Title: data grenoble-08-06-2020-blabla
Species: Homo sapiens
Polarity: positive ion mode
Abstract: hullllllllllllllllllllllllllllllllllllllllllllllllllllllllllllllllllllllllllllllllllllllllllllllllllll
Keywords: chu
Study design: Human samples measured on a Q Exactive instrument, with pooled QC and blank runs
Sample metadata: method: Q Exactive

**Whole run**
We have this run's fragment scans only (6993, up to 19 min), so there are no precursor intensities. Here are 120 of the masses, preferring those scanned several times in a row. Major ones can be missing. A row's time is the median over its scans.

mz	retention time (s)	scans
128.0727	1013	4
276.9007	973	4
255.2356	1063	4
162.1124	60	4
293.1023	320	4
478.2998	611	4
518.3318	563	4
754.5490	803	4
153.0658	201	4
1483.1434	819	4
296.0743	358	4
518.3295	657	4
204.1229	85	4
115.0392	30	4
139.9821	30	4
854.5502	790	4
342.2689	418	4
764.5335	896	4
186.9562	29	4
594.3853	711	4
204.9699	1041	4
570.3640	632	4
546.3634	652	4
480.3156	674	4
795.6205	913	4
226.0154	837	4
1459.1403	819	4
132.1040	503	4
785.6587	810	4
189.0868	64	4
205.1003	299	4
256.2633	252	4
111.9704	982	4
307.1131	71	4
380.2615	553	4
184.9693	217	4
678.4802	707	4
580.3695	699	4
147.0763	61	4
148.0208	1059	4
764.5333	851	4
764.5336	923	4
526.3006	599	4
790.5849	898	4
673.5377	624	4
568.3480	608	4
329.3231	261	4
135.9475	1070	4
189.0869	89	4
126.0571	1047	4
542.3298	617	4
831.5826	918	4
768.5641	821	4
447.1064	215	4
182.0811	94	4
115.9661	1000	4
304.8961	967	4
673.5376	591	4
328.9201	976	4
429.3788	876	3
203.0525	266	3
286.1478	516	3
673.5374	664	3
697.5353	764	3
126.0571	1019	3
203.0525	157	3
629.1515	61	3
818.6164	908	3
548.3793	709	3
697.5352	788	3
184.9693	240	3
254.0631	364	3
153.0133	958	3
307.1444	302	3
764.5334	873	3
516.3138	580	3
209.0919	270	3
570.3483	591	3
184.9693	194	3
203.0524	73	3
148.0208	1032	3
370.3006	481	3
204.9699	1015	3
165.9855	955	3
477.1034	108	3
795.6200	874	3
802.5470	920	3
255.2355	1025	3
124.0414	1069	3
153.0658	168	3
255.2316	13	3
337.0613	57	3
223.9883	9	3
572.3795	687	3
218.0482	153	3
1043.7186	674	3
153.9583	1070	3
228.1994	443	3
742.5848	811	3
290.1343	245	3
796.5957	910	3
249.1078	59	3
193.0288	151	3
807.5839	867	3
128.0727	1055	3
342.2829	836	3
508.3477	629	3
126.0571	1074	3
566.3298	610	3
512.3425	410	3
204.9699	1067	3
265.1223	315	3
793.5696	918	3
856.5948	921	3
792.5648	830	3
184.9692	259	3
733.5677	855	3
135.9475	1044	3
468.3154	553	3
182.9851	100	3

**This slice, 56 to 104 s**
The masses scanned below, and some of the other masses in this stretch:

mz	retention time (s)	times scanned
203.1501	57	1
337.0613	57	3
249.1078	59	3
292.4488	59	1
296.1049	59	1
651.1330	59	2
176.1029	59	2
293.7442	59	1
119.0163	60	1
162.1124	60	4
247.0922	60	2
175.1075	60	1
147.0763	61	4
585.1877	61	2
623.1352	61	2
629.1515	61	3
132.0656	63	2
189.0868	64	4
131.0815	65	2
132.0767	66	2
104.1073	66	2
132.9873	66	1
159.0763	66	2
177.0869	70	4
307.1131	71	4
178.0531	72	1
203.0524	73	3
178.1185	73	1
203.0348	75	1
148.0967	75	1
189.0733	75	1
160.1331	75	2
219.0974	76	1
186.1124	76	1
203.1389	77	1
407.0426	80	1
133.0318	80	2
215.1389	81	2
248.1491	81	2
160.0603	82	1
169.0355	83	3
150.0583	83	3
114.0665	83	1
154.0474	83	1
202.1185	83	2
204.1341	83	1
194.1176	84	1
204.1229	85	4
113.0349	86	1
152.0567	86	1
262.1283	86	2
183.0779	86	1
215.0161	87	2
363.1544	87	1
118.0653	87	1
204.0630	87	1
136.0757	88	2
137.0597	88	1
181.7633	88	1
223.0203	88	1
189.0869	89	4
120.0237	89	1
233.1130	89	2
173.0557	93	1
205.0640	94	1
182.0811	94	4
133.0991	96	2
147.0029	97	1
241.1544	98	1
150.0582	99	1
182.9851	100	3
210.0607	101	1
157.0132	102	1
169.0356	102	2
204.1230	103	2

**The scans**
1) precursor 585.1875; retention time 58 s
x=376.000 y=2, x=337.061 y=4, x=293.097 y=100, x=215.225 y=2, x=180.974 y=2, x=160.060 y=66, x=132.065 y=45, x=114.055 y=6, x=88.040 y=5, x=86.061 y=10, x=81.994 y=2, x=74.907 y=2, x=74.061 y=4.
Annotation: The ion is C20H33N4O16+. Likely class: Carboxylic acids and derivatives.
Peak formulas, by exact mass:
- 337.061: C8H17O14+
- 160.060: C6H10NO4+
- 132.065: C5H10NO3+
- 114.055: C5H8NO2+
- 88.040: C3H6NO2+
- 86.061: C4H8NO+

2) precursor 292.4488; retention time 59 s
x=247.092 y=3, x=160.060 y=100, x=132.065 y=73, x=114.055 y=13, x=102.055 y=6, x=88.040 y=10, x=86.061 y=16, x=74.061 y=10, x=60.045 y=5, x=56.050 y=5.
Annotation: Fragments with one fitting formula: 88.040 C3H6NO2+, 86.061 C4H8NO+, 74.061 C3H8NO+. No formula scored well. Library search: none.

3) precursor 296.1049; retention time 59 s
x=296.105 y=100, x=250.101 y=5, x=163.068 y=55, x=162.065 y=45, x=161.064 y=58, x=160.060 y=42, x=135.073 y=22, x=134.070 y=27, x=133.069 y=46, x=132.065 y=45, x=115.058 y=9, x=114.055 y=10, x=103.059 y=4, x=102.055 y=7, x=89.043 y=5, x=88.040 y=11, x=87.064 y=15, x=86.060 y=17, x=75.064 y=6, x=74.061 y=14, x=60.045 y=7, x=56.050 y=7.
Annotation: Fragments with one fitting formula: 132.065 C5H10NO3+, 114.055 C5H8NO2+, 102.055 C4H8NO2+, 88.040 C3H6NO2+, 86.060 C4H8NO+, 74.061 C3H8NO+. No formula scored well. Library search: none.

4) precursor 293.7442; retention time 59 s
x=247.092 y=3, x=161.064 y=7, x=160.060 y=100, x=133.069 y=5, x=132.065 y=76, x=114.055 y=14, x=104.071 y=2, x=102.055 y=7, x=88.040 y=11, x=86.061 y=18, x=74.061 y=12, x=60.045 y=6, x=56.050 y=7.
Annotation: Fragments with one fitting formula: 88.040 C3H6NO2+, 86.061 C4H8NO+, 74.061 C3H8NO+. No formula scored well. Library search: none.

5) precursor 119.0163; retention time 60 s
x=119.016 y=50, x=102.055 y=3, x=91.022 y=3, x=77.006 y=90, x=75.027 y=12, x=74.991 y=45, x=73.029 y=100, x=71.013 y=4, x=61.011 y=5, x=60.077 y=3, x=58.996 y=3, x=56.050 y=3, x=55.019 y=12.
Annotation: Precursor loses C2H2O to 77.006, CO2 to 75.027. Ranked ion formulas (unconfirmed): C4H7O2S+, score 0.67. Under C4H7O2S+: peaks explained: 77.006 C2H5OS+, 75.027 C3H7S+, 74.991 C2H3OS+, 73.029 C3H5O2+, 71.013 C3H3O2+, 61.011 C2H5S+, 55.019 C3H3O+. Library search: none.

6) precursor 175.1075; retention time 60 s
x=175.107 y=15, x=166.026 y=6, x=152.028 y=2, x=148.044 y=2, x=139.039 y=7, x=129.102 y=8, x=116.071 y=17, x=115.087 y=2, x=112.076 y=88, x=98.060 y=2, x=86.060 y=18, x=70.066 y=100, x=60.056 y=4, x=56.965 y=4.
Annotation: C7H15N2O3+; most likely C7H14N2O3 as [M+H]+. No structure assigned.
Peak formulas, by exact mass:
- 175.107: C7H15N2O3+ precursor
- 129.102: C6H13N2O+ (loss of CH2O2)
- 116.071: C5H10NO2+ (loss of C2H5NO)
- 112.076: C6H10NO+ (loss of CH5NO2)
- 86.060: C4H8NO+ (loss of C3H7NO2)
- 70.066: C4H8N+ (loss of C3H7NO3)

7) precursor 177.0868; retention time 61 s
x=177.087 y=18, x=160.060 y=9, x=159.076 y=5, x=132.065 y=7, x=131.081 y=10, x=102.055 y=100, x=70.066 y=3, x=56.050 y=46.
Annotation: Likely Ethylenediaminediacetic acid, O=C(O)CNCCNCC(=O)O (C6H12N2O4, [M+H]+).
Ranked candidates for C6H12N2O4 [M+H]+:
- Ethylenediaminediacetic acid, O=C(O)CNCCNCC(=O)O, p=0.72
- 2-[2-aminoethyl(carboxymethyl)amino]acetic acid, NCCN(CC(=O)O)CC(=O)O, p=0.11
- not listed, p=0.17
Peak formulas, by exact mass:
- 177.087: C6H13N2O4+ precursor
- 160.060: C6H10NO4+ (loss of NH3)
- 159.076: C6H11N2O3+ (loss of H2O)
- 132.065: C5H10NO3+ (loss of CH3NO)
- 131.081: C5H11N2O2+ (loss of CH2O2)
- 102.055: C4H8NO2+ (piece *CCNCC(=O)O)
- 56.050: C3H6N+ (loss of C3H7NO4)

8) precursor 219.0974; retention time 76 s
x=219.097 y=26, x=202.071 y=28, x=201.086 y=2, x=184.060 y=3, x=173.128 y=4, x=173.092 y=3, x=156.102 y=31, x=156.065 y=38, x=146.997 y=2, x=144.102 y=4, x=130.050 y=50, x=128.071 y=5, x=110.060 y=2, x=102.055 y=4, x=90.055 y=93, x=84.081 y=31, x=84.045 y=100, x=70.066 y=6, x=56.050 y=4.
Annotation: C8H15N2O5+; most likely C8H14N2O5 as [M+H]+. No structure assigned.
Ranked candidates for C8H14N2O5 [M+H]+:
- CC(NC(=O)CCC(N)C(=O)O)C(=O)O, p=0.35
- not listed, p=0.65
Peak formulas, by exact mass:
- 219.097: C8H15N2O5+ precursor
- 202.071: C8H12NO5+ (loss of NH3)
- 156.065: C7H10NO3+ (loss of CH5NO2)
- 144.102: C7H14NO2+ (loss of CHNO3)
- 130.050: C5H8NO3+ (loss of C3H7NO2)
- 128.071: C6H10NO2+ (loss of C2H5NO3)
- 90.055: C3H8NO2+ (loss of C5H7NO3)
- 84.081: C5H10N+ (loss of C3H5NO5)
- 84.045: C4H6NO+ (loss of C4H9NO4)
- 70.066: C4H8N+ (loss of C4H7NO5)

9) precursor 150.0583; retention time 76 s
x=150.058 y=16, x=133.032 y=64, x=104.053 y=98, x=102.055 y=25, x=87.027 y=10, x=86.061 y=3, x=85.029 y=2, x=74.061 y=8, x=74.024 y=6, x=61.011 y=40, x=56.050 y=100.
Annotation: [M+H]+ of Methionine (C5H11NO2S); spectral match. CSCCC(N)C(=O)O.
Peak formulas, by exact mass:
- 150.058: C5H12NO2S+ precursor
- 133.032: C5H9O2S+ (loss of NH3)
- 104.053: C4H10NS+ (loss of CH2O2)
- 102.055: C4H8NO2+ (loss of CH4S)
- 87.027: C4H7S+ (loss of CH5NO2)
- 85.029: C4H5O2+
- 74.061: C3H8NO+ (loss of C2H4OS)
- 74.024: C2H4NO2+ (loss of C3H8S)
- 61.011: C2H5S+ (loss of C3H7NO2)
- 56.050: C3H6N+ (loss of C2H6O2S)

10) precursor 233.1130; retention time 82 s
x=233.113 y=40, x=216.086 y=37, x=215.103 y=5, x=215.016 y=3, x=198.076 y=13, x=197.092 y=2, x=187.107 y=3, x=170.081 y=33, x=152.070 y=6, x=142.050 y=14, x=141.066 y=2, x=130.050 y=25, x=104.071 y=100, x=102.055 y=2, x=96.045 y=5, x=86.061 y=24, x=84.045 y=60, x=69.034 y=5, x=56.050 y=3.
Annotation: Tentatively CC(CNC(=O)CCC(N)C(=O)O)C(=O)O (C9H16N2O5, [M+H]+). Likely class: Carboxylic acids and derivatives.
Ranked candidates for C9H16N2O5 [M+H]+:
- CC(CNC(=O)CCC(N)C(=O)O)C(=O)O, p=0.55
- gamma-Glutamyl-GABA, NC(CCC(=O)NCCCC(=O)O)C(=O)O, p=0.14
- not listed, p=0.31
Peak formulas, by exact mass:
- 233.113: C9H17N2O5+ precursor
- 216.086: C9H14NO5+ (loss of NH3)
- 215.103: C9H15N2O4+ (loss of H2O)
- 198.076: C9H12NO4+ (loss of H2O + NH3)
- 170.081: C8H12NO3+ (loss of CH5NO2)
- 152.070: C8H10NO2+
- 142.050: C6H8NO3+ (loss of C3H9NO2)
- 130.050: C5H8NO3+ (loss of C4H9NO2)
- 104.071: C4H10NO2+ (loss of C5H7NO3)
- 96.045: C5H6NO+ (loss of C4H11NO4)
- 86.061: C4H8NO+ (loss of C5H9NO4)
- 84.045: C4H6NO+ (loss of C5H11NO4)
- 69.034: C4H5O+ (loss of C5H12N2O4)

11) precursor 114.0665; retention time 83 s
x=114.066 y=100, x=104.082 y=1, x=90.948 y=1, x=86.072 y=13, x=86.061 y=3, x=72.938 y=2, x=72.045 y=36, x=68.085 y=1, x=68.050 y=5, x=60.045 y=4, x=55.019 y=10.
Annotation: The ion is C4H8N3O+.
Peak formulas, by exact mass:
- 114.066: C4H8N3O+ precursor
- 86.072: C3H8N3+ (loss of CO)
- 72.045: C3H6NO+ (loss of CH2N2)
- 60.045: C2H6NO+ (loss of C2H2N2)
- 55.019: C3H3O+ (loss of CH5N3)

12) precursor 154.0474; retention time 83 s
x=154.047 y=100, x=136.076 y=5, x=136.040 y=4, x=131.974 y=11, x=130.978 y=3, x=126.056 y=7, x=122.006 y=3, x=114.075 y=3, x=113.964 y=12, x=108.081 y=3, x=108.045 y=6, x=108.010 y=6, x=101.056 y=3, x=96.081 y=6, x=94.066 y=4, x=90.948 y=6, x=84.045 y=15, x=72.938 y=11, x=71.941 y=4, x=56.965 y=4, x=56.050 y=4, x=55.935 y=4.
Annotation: The ion is C5H9NNaO3+. This ion alone may not settle the call.

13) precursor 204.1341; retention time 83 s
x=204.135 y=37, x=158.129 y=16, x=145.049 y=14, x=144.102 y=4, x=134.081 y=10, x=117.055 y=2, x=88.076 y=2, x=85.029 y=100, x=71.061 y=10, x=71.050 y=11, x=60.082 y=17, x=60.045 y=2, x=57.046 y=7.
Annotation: C8H18N3O3+; most likely C8H17N3O3 as [M+H]+. No structure assigned.
Ranked candidates for C8H17N3O3 [M+H]+:
- CN=C(NC)NCCCC(O)C(=O)O (in silico), p=0.19
- not listed, p=0.81
Peak formulas, by exact mass:
- 204.135: C8H18N3O3+ precursor
- 158.129: C7H16N3O+ (loss of CH2O2)
- 134.081: C5H12NO3+ (loss of C3H6N2)
- 85.029: C4H5O2+ (loss of C4H13N3O)
- 71.061: C3H7N2+ (loss of C5H11NO3)
- 71.050: C4H7O+ (loss of C4H11N3O2)
- 60.082: C3H10N+ (loss of C5H8N2O3)
- 57.046: C2H5N2+ (loss of C6H13NO3)

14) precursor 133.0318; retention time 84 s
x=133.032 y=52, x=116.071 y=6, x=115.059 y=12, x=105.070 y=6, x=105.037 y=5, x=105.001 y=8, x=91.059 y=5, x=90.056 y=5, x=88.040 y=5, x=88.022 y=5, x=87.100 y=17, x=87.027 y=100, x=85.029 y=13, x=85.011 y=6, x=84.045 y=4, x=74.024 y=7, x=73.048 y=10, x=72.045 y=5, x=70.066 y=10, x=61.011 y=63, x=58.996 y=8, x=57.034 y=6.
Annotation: Appears at about the same time as scan 9, and the two masses fit one molecule, C5H11NO2S, as [M+H]+ there and [M+H-NH3]+ here. That would make the ion C5H9O2S+.
Ranked candidates for C5H8O2S [M+H]+:
- 3-methylsulfanyloxolan-2-one, CSC1CCOC1=O, p=0.38
- not listed, p=0.62
Peak formulas, by exact mass:
- 133.032: C5H9O2S+ precursor
- 105.037: C4H9OS+ (loss of CO)
- 105.001: C3H5O2S+ (loss of C2H4)
- 87.027: C4H7S+ (loss of CH2O2)
- 85.029: C4H5O2+ (loss of CH4S)
- 85.011: C4H5S+ (loss of CH4O2)
- 61.011: C2H5S+ (loss of C3H4O2)
- 58.996: C2H3S+ (loss of C3H6O2)
- 57.034: C3H5O+ (loss of C2H4OS)

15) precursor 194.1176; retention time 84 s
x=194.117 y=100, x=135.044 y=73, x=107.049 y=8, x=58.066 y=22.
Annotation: Tentatively (4-carboxyphenyl)methyl-trimethylazanium, C[N+](C)(C)Cc1ccc(C(=O)O)cc1 (C11H16NO2, [M]+).
Ranked candidates for C11H16NO2 [M]+:
- (4-carboxyphenyl)methyl-trimethylazanium, C[N+](C)(C)Cc1ccc(C(=O)O)cc1, p=0.58
- (3-carboxyphenyl)methyl-trimethylazanium, C[N+](C)(C)Cc1cccc(C(=O)O)c1, p=0.06
- not listed, p=0.36
Peak formulas, by exact mass:
- 194.117: C11H16NO2+ precursor
- 135.044: C8H7O2+ (loss of C3H9N)
- 107.049: C7H7O+ (loss of C4H9NO)
- 58.066: C3H8N+ (loss of C8H8O2)

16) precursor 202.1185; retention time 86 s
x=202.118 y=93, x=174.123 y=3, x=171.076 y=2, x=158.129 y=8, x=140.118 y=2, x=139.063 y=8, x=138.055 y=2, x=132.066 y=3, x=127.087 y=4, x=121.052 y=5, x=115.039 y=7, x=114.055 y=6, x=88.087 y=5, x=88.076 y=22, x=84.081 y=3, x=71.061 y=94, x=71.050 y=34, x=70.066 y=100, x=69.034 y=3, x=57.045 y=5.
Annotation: Tentatively 2-Oxo-5-(3,3-dimethylguanidine-1-yl)pentanoic acid, CN(C)C(N)=NCCCC(=O)C(=O)O (C8H15N3O3, [M+H]+).
Ranked candidates for C8H15N3O3 [M+H]+:
- 2-Oxo-5-(3,3-dimethylguanidine-1-yl)pentanoic acid, CN(C)C(N)=NCCCC(=O)C(=O)O, p=0.60
- 5-(3,3'-dimethylguanidino)-2-oxopentanoate, CN=C(NC)NCCCC(=O)C(=O)O, p=0.33
- not listed, p=0.07
Peak formulas, by exact mass:
- 202.118: C8H16N3O3+ precursor
- 158.129: C7H16N3O+ (loss of CO2)
- 115.039: C5H7O3+ (loss of C3H9N3)
- 114.055: C5H8NO2+ (loss of C3H8N2O)
- 88.087: C3H10N3+ (loss of C5H6O3)
- 88.076: C4H10NO+ (loss of C4H6N2O2)
- 71.061: C3H7N2+ (loss of C5H9NO3)
- 71.050: C4H7O+ (loss of C4H9N3O2)
- 70.066: C4H8N+ (loss of C4H8N2O3)
- 57.045: C2H5N2+ (loss of C6H11NO3)

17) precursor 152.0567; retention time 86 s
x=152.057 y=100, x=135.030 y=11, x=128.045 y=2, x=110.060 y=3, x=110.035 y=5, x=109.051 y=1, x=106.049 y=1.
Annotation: The ion is C5H6N5O+.
Peak formulas, by exact mass:
- 152.057: C5H6N5O+ precursor
- 135.030: C5H3N4O+ (loss of NH3)
- 110.035: C4H4N3O+ (loss of CH2N2)
- 109.051: C4H5N4+ (loss of HNCO)

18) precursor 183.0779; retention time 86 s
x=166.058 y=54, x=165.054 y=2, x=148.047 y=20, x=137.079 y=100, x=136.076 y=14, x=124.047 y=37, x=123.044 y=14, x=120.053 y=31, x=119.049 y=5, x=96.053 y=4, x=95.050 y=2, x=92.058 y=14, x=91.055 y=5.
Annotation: The ion is C11H12NaO+. This ion alone may not settle the call. Some main peaks are unassigned, so the spectrum may be mixed.

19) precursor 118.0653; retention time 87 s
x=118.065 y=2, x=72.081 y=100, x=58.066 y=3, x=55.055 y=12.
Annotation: The ion is C8H8N+. Some main peaks are unassigned, so the spectrum may be mixed.

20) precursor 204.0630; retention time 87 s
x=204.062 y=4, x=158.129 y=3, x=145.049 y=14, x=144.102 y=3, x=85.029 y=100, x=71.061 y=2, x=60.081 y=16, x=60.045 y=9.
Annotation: Likely Tyrosine, NC(Cc1ccc(O)cc1)C(=O)O (C9H11NO3, [M+Na]+). This ion alone may not settle the call.
Peak formulas, by exact mass:
- 204.062: C9H11NNaO3+ precursor
- 145.049: C7H8NNaO+•
- 85.029: C4H5O2+ (loss of C5H6NNaO)
- 60.045: C2H6NO+ (loss of C7H5NaO2)

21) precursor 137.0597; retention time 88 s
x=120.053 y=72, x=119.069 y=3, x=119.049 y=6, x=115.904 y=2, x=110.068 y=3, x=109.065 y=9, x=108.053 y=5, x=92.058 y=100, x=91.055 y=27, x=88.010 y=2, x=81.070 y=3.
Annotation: C8H9O2+; most likely C8H8O2 as [M+H]+. No structure assigned. Some main peaks are unassigned, so the spectrum may be mixed.

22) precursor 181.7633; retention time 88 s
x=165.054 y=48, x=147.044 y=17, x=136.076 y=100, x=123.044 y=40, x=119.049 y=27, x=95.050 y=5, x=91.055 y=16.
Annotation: No formula scored well. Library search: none.

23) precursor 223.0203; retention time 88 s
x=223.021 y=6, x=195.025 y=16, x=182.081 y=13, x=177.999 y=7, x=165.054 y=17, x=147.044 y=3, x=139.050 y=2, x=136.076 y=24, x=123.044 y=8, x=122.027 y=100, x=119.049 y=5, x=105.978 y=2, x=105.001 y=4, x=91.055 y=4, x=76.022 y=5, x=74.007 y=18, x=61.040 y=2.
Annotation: The ion is C6H11N2O3S2+. Likely class: Carboxylic acids and derivatives.
Peak formulas, by exact mass:
- 223.021: C6H11N2O3S2+ precursor
- 195.025: C5H11N2O2S2+ (loss of CO)
- 177.999: C5H8NO2S2+ (loss of CH3NO)
- 122.027: C3H8NO2S+ (loss of C3H3NOS)
- 105.001: C3H5O2S+ (loss of C3H6N2OS)
- 76.022: C2H6NS+ (loss of C4H5NO3S)
- 74.007: C2H4NS+ (loss of C4H7NO3S)

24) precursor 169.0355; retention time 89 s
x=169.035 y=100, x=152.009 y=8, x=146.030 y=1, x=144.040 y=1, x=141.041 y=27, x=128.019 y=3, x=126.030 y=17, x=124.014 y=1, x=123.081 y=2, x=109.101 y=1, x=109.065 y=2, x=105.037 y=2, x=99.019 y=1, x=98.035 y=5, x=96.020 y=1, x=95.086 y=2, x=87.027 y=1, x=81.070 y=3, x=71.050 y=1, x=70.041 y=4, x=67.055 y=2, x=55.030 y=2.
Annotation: Likely Uric acid, O=c1[nH]c(=O)c2[nH]c(O)nc2[nH]1 (C5H4N4O3, [M+H]+).
Ranked candidates for C5H4N4O3 [M+H]+:
- Uric acid, O=c1[nH]c(=O)c2[nH]c(O)nc2[nH]1, p=0.86
- 2,4-dihydro-1H-pyrazolo[4,3-d]pyrimidine-3,5,7-trione, O=c1[nH]c(=O)c2[nH][nH]c(=O)c2[nH]1, p=0.04
- not listed, p=0.10
Peak formulas, by exact mass:
- 169.035: C5H5N4O3+ precursor
- 141.041: C4H5N4O2+ (loss of CO)
- 126.030: C4H4N3O2+ (loss of HNCO)
- 98.035: C3H4N3O+ (loss of C2HNO2)
- 55.030: C2H3N2+ (loss of C3H2N2O3)

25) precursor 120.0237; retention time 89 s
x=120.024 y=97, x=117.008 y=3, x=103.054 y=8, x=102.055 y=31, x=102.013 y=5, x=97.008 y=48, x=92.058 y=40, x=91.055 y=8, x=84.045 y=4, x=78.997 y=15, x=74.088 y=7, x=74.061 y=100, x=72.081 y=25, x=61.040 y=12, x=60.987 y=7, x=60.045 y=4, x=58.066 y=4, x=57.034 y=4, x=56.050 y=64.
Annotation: No formula scored well. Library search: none.

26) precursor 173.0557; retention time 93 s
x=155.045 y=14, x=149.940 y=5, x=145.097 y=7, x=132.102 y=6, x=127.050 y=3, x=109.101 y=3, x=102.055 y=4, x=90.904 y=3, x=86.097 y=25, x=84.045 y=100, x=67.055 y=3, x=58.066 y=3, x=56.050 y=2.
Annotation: C6H9N2O4+; most likely C6H8N2O4 as [M+H]+. No structure assigned.
Ranked candidates for C6H8N2O4 [M+H]+:
- hydantoin-5-propionic acid, O=C(O)CCC1NC(=O)NC1=O, p=0.48
- 3-(4,5-dioxoimidazolidin-2-yl)propanoic acid, O=C(O)CCC1NC(=O)C(=O)N1, p=0.04
- not listed, p=0.48
Peak formulas, by exact mass:
- 155.045: C6H7N2O3+ (loss of H2O)
- 84.045: C4H6NO+ (loss of C2H3NO3)

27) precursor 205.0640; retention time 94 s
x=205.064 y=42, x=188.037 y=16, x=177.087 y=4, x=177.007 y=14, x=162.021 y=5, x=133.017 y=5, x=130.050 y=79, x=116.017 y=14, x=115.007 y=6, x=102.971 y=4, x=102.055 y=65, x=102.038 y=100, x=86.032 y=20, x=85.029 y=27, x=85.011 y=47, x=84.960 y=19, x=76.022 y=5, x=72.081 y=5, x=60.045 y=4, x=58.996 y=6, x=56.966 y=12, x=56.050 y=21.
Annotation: The ion is C7H13N2O3S+.
Ranked candidates for C7H12N2O3S [M+H]+:
- 2-[(2-methyl-1,3-thiazolidine-4-carbonyl)amino]acetic acid, CC1NC(C(=O)NCC(=O)O)CS1, p=0.18
- C=CSCC(N)C(=O)NCC(=O)O (in silico), p=0.08
- not listed, p=0.74
Peak formulas, by exact mass:
- 205.064: C7H13N2O3S+ precursor
- 188.037: C7H10NO3S+ (loss of NH3)
- 162.021: C5H8NO3S+ (loss of C2H5N)
- 130.050: C5H8NO3+ (loss of C2H5NS)
- 116.017: C4H6NOS+ (loss of C3H7NO2)
- 102.055: C4H8NO2+ (loss of C3H5NOS)
- 102.038: C4H8NS+ (loss of C3H5NO3)
- 85.029: C4H5O2+ (loss of C3H8N2OS)
- 85.011: C4H5S+ (loss of C3H8N2O3)
- 76.022: C2H6NS+ (loss of C5H7NO3)
- 72.081: C4H10N+ (loss of C3H3NO3S)
- 60.045: C2H6NO+ (loss of C5H7NO2S)
- 58.996: C2H3S+ (loss of C5H10N2O3)
- 56.050: C3H6N+ (loss of C4H7NO3S)

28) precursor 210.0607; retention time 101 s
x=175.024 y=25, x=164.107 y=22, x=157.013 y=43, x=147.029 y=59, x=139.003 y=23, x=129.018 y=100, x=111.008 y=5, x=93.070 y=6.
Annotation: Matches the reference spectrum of Citric acid. Formula C6H8O7, ion [M+NH4]+, structure O=C(O)CC(O)(CC(=O)O)C(=O)O. Stereochemistry is not determined.
Peak formulas, by exact mass:
- 175.024: C6H7O6+ (loss of H2O + NH3)
- 157.013: C6H5O5+ (loss of 2 H2O + NH3)
- 147.029: C5H7O5+ (loss of CH5NO2)
- 129.018: C5H5O4+
- 111.008: C5H3O3+

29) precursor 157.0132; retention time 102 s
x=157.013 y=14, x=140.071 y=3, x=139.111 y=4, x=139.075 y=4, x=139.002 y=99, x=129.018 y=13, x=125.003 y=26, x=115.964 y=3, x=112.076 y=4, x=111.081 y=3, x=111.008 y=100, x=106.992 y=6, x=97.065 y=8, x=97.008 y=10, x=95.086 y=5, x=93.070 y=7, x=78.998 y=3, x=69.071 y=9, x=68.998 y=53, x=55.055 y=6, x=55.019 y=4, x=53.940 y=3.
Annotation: Elutes with scan 28, and the two masses fit one molecule, C6H8O7, as [M+NH4]+ there and [M+H-2H2O]+ here. That would make the ion C6H5O5+.
Peak formulas, by exact mass:
- 157.013: C6H5O5+ precursor
- 129.018: C5H5O4+ (loss of CO)
- 111.008: C5H3O3+ (loss of CH2O2)
- 68.998: C3HO2+ (loss of C3H4O3)

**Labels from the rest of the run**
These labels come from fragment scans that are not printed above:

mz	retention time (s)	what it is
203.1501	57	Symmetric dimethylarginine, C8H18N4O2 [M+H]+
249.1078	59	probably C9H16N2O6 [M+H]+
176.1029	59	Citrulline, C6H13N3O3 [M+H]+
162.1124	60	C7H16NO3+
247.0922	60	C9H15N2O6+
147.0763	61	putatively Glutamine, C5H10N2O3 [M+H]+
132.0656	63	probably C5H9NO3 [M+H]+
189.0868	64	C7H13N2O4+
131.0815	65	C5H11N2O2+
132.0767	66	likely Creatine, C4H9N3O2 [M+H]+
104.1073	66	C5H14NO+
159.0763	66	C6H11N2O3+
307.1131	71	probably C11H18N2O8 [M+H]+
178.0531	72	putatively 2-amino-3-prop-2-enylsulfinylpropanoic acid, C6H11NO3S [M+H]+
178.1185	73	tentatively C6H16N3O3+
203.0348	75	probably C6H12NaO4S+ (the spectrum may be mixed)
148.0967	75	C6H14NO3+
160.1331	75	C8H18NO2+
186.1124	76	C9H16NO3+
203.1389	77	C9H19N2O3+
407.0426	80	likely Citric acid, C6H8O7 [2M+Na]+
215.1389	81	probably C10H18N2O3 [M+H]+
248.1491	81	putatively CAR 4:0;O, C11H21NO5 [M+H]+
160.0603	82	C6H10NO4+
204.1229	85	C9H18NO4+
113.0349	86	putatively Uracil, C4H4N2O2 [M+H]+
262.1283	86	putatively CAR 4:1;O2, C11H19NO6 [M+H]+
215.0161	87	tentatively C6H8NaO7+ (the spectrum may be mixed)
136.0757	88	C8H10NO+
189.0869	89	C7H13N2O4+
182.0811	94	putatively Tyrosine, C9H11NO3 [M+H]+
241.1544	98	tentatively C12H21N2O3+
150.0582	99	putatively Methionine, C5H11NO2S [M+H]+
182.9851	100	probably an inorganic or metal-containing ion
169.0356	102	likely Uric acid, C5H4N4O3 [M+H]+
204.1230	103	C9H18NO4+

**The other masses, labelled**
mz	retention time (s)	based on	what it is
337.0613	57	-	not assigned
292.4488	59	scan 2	not assigned
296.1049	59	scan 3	not assigned
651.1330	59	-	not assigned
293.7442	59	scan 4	not assigned
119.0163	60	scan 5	not assigned
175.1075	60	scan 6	probably C7H14N2O3 [M+H]+
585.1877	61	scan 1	C20H33N4O16+
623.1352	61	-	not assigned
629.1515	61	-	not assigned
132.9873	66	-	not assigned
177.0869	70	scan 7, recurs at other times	likely Ethylenediaminediacetic acid, C6H12N2O4 [M+H]+ (perhaps background, or a peak's tail)
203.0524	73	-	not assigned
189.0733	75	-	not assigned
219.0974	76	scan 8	probably C8H14N2O5 [M+H]+
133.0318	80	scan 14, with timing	probably [M+H-NH3]+ of the molecule that gives 150.0583 (putatively Methionine)
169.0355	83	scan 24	likely Uric acid, C5H4N4O3 [M+H]+
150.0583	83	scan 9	putatively Methionine, C5H11NO2S [M+H]+
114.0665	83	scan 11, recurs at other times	C4H8N3O+ (perhaps background, or a peak's tail)
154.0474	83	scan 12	probably C5H9NNaO3+
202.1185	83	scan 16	tentatively 2-Oxo-5-(3,3-dimethylguanidine-1-yl)pentanoic acid, C8H15N3O3 [M+H]+
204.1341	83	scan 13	probably C8H17N3O3 [M+H]+
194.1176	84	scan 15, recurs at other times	tentatively (4-carboxyphenyl)methyl-trimethylazanium, C11H16NO2 [M]+, usually a lab contaminant (perhaps background, or a peak's tail)
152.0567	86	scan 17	C5H6N5O+
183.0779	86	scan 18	probably C11H12NaO+ (the spectrum may be mixed)
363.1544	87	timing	probably [2M+H]+ of the molecule that gives 204.0630 (likely Tyrosine)
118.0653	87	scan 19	probably C8H8N+ (the spectrum may be mixed)
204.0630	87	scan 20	likely Tyrosine, C9H11NO3 [M+Na]+
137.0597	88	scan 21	probably C8H8O2 [M+H]+ (the spectrum may be mixed)
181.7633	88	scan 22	not assigned
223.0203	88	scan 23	C6H11N2O3S2+
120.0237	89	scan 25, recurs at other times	not assigned (perhaps background, or a peak's tail)
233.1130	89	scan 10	tentatively CC(CNC(=O)CCC(N)C(=O)O)C(=O)O, C9H16N2O5 [M+H]+
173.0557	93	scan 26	probably C6H8N2O4 [M+H]+
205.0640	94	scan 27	C7H13N2O3S+
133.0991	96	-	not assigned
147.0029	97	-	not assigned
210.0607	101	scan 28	putatively Citric acid, C6H8O7 [M+NH4]+
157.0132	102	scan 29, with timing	probably [M+H-2H2O]+ of the molecule that gives 210.0607 (putatively Citric acid)

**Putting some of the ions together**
- At 83 s, 2 masses probably come from one molecule, putatively Methionine (C5H11NO2S): 150.0583 [M+H]+ and 133.0318 [M+H-NH3]+.
- At 87 s, 2 masses probably come from one molecule, likely Tyrosine (C9H11NO3): 204.0630 [M+Na]+ and 363.1544 [2M+H]+.
- At 101 s, 2 masses probably come from one molecule, putatively Citric acid (C6H8O7): 210.0607 [M+NH4]+ and 157.0132 [M+H-2H2O]+.